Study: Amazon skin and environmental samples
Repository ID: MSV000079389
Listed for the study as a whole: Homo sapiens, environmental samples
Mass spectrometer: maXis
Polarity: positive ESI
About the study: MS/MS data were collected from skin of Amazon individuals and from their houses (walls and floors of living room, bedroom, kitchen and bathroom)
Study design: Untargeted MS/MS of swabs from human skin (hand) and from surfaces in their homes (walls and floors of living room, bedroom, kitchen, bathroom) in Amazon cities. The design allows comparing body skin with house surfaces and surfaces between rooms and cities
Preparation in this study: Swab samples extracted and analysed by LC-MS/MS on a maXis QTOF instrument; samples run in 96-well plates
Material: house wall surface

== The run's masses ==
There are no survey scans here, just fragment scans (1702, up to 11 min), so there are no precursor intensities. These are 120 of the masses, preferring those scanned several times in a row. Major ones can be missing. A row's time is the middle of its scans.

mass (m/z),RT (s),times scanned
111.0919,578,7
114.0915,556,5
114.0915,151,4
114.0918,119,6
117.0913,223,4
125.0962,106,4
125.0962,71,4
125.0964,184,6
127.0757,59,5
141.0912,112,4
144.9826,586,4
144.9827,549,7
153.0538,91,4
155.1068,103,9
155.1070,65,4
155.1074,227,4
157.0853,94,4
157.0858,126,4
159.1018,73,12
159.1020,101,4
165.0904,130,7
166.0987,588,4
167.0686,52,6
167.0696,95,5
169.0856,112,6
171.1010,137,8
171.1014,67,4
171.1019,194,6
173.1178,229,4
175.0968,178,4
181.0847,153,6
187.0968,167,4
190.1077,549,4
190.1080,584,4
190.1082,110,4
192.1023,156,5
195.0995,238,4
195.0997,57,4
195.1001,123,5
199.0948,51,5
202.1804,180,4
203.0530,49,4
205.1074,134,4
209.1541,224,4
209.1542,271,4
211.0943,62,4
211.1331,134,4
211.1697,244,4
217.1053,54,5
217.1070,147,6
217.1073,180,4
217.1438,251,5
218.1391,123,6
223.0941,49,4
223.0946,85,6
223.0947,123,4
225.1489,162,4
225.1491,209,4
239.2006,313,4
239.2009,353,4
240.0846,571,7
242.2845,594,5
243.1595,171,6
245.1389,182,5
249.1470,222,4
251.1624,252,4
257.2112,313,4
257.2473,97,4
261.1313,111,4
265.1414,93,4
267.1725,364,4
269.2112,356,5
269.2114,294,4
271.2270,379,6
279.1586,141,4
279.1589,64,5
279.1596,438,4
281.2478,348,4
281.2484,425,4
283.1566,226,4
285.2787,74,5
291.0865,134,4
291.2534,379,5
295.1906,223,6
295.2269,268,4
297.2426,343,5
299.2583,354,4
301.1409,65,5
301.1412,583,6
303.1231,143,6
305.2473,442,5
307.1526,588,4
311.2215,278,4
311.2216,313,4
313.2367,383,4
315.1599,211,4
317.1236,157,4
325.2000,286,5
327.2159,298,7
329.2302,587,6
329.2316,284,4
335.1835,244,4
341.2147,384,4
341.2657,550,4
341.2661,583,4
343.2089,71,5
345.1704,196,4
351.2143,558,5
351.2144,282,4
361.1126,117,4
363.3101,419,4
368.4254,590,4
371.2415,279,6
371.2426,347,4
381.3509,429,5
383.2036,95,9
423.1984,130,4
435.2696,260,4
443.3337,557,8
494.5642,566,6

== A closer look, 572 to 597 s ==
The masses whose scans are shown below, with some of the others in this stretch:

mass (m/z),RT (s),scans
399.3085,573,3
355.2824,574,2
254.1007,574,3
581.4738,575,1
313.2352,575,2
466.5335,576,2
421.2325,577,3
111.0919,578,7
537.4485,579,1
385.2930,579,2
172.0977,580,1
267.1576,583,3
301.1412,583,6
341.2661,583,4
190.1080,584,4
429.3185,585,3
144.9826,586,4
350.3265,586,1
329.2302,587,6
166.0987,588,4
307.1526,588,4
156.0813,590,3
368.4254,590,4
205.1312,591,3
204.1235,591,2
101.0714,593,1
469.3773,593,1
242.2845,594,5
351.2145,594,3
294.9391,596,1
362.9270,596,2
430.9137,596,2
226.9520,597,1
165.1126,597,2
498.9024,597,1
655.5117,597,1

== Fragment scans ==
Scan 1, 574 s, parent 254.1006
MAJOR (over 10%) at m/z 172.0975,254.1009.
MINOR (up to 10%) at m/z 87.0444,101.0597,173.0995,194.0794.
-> Tentatively 2-[acetyl(2-acetyloxyethyl)amino]ethyl acetate, CC(=O)OCCN(CCOC(C)=O)C(C)=O (C10H17NO5, [M+Na]+). Estimated probability 0.62.
Structure candidates for C10H17NO5 [M+Na]+, most likely first: 62% 2-[acetyl(2-acetyloxyethyl)amino]ethyl acetate, CC(=O)OCCN(CCOC(C)=O)C(C)=O; 38% not listed
Peak assignments: 87.0444 = C4H7O2+; 101.0597 = C5H9O2+; 172.0975 = C8H14NO3+; 194.0794 = C8H13NNaO3+; 254.1009 = C10H17NNaO5+ precursor

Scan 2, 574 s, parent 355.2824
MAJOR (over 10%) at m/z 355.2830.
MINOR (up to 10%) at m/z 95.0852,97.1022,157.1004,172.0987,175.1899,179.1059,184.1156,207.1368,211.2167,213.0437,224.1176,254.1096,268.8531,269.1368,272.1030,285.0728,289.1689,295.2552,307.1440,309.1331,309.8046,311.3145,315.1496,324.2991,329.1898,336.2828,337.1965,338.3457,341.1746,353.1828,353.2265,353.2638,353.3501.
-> Tentative composition C19H40NaO4+. Another ion of the same compound would help confirm this.

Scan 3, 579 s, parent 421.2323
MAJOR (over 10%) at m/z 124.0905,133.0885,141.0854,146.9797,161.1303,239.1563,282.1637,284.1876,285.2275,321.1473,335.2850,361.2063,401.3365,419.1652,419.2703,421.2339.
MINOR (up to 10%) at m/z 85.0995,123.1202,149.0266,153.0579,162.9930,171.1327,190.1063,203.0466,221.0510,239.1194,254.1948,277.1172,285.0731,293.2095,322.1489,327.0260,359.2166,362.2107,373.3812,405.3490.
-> Tentative composition C18H39NaO7P+. A better scan would help confirm this.

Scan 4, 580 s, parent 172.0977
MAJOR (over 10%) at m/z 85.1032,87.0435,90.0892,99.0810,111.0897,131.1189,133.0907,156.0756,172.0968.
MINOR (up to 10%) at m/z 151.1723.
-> Tentative composition C8H14NO3+.

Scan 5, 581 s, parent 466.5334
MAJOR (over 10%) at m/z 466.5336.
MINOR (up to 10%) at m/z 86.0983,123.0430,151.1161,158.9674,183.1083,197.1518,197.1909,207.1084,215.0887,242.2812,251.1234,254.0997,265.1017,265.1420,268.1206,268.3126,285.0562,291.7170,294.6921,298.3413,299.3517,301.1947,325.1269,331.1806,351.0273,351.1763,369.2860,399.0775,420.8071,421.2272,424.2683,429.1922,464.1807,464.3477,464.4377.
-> Tentative composition C32H68N+. A better scan would help confirm this.

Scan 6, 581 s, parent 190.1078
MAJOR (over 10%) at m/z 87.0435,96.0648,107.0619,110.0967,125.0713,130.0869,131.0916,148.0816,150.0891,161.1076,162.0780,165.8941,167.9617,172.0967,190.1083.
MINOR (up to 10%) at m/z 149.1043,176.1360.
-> Composition C8H16NO4+; not identified further. Estimated probability 0.91.
Peak assignments: 87.0435 = C4H7O2+; 110.0967 = C7H12N+; 130.0869 = C6H12NO2+; 172.0967 = C8H14NO3+; 190.1083 = C8H16NO4+ precursor

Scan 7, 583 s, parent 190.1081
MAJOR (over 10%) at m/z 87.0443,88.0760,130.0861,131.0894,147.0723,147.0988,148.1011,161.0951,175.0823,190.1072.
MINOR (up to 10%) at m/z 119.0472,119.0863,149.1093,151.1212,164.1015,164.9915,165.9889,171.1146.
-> Composition C8H16NO4+; not identified further.

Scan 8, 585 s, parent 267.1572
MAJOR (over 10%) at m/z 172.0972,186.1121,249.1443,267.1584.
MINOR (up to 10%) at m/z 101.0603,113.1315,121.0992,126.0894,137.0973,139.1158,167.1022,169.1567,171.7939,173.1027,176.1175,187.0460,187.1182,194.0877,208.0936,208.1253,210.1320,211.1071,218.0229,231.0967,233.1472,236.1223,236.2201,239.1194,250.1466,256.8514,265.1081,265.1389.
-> Low-mass fragments fit 113.1315 C8H17+, 101.0603 C5H9O2+.

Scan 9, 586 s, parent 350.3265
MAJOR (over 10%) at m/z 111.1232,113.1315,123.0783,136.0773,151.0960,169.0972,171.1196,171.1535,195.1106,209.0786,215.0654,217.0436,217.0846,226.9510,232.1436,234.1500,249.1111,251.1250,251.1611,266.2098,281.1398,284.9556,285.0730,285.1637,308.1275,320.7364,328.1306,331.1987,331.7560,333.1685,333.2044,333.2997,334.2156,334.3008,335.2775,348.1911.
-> Tentative composition C19H44NO4+. A better scan would help confirm this.

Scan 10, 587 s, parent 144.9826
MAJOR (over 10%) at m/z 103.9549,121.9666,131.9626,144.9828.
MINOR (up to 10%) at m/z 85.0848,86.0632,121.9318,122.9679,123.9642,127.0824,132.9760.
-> Reads as iron adduct ion (FeC3H7NO2+). Estimated probability 0.95.

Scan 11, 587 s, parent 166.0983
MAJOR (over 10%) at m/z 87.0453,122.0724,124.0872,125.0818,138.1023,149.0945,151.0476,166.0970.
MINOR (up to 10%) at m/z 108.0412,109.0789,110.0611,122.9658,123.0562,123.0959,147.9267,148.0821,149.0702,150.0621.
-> C8H12N3O+; most likely C8H11N3O as [M+H]+. No structure assigned. A better scan would help confirm this. Estimated probability 0.87.
Structure candidates for C8H11N3O [M+H]+, most likely first: 6% N-(2,5-dimethylpyrimidin-4-yl)acetamide, CC(=O)Nc1nc(C)ncc1C (in silico); 4% N-(4,6-dimethylpyrimidin-2-yl)acetamide, CC(=O)Nc1nc(C)cc(C)n1; 90% not listed
Peak assignments: 110.0611 = C6H8NO+; 123.0562 = C6H7N2O+; 124.0872 = C6H10N3+; 138.1023 = C7H12N3+; 149.0702 = C8H9N2O+; 149.0945 = C8H11N3+•; 166.0970 = C8H12N3O+ precursor

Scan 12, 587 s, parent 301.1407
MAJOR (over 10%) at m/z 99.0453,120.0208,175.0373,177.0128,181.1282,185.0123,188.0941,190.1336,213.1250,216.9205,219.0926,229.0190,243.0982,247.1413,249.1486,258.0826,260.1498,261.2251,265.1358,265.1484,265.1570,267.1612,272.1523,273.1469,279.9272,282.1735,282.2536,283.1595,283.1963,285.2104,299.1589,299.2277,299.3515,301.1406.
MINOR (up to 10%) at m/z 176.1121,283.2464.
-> Tentative composition C16H22NaO4+. A better scan would help confirm this. Much of the strong signal is not assigned to this ion.

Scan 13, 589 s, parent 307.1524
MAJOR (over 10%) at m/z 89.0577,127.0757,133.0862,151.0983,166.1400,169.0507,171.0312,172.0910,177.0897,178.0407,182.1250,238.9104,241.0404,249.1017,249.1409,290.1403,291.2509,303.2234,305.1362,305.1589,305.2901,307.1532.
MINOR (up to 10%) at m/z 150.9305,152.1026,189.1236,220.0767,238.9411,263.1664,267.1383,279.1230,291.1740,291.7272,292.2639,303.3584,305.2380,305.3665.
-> Tentative composition C15H24NaO5+. A better scan would help confirm this.

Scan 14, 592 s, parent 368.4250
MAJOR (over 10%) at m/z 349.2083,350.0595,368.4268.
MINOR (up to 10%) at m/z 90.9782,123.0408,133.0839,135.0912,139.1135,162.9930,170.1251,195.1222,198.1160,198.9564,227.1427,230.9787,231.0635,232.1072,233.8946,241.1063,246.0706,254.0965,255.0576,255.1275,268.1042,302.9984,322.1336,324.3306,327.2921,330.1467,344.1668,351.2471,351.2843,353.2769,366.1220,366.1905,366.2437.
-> Tentative composition C25H54N+.

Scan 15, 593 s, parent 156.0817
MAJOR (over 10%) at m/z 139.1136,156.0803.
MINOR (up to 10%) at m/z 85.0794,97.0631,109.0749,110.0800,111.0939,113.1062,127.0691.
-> Tentative composition C11H10N+. A better scan would help confirm this.

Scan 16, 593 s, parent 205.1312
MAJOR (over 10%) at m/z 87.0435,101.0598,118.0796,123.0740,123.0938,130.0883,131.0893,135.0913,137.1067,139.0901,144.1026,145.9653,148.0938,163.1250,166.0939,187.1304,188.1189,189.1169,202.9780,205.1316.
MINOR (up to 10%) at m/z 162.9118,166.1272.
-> Low-mass fragments fit 144.1026 C7H14NO2+, 137.1067 C8H13N2+, 135.0913 C8H11N2+.

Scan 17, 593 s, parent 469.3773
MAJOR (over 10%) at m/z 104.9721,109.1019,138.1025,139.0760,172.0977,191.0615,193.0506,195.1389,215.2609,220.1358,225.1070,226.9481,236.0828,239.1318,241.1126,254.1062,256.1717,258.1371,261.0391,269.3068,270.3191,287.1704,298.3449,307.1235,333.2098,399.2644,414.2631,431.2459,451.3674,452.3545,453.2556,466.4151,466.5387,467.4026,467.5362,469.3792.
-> Neutral losses: H2O to 451.3674. Low-mass fragments fit 172.0977 C8H14NO3+, 109.1019 C8H13+.

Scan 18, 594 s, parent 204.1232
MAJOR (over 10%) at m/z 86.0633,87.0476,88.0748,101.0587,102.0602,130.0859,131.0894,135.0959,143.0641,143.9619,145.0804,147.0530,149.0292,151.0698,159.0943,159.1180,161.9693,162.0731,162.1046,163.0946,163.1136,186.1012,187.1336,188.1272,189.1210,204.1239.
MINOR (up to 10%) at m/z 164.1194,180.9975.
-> Composition C9H18NO4+; not identified further. Much of the strong signal is not assigned to this ion.

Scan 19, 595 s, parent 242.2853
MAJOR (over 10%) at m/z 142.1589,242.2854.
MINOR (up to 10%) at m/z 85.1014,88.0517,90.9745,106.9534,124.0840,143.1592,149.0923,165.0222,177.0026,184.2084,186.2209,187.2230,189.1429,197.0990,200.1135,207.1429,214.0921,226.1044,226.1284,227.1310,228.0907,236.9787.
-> Composition C16H36N+; not identified further.

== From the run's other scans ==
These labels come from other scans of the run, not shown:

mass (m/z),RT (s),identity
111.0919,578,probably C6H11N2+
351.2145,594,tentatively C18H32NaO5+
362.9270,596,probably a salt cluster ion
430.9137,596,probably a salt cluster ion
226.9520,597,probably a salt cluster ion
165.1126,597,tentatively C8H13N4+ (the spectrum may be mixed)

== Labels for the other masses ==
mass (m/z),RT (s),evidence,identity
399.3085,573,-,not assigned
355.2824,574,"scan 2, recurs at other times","tentatively C19H40NaO4+ (perhaps background, or a peak's tail)"
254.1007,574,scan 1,"tentatively 2-[acetyl(2-acetyloxyethyl)amino]ethyl acetate, C10H17NO5 [M+Na]+, usually a lab contaminant"
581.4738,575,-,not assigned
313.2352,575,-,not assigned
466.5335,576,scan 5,tentatively C32H68N+
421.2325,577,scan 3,tentatively C18H39NaO7P+
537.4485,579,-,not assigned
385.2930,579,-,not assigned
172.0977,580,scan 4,tentatively C8H14NO3+
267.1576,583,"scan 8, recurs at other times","not assigned (perhaps background, or a peak's tail)"
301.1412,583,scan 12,tentatively C16H22NaO4+ (the spectrum may be mixed)
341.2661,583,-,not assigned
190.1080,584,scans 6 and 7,C8H16NO4+
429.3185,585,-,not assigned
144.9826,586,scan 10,probably an iron adduct ion
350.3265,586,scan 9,tentatively C19H44NO4+
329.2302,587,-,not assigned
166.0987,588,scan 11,probably C8H11N3O [M+H]+
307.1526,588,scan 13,tentatively C15H24NaO5+
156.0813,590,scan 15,tentatively C11H10N+
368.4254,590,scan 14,tentatively C25H54N+
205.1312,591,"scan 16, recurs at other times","not assigned (perhaps background, or a peak's tail)"
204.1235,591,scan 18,probably C9H18NO4+ (the spectrum may be mixed)
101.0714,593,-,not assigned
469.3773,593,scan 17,not assigned
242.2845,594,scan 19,probably C16H36N+
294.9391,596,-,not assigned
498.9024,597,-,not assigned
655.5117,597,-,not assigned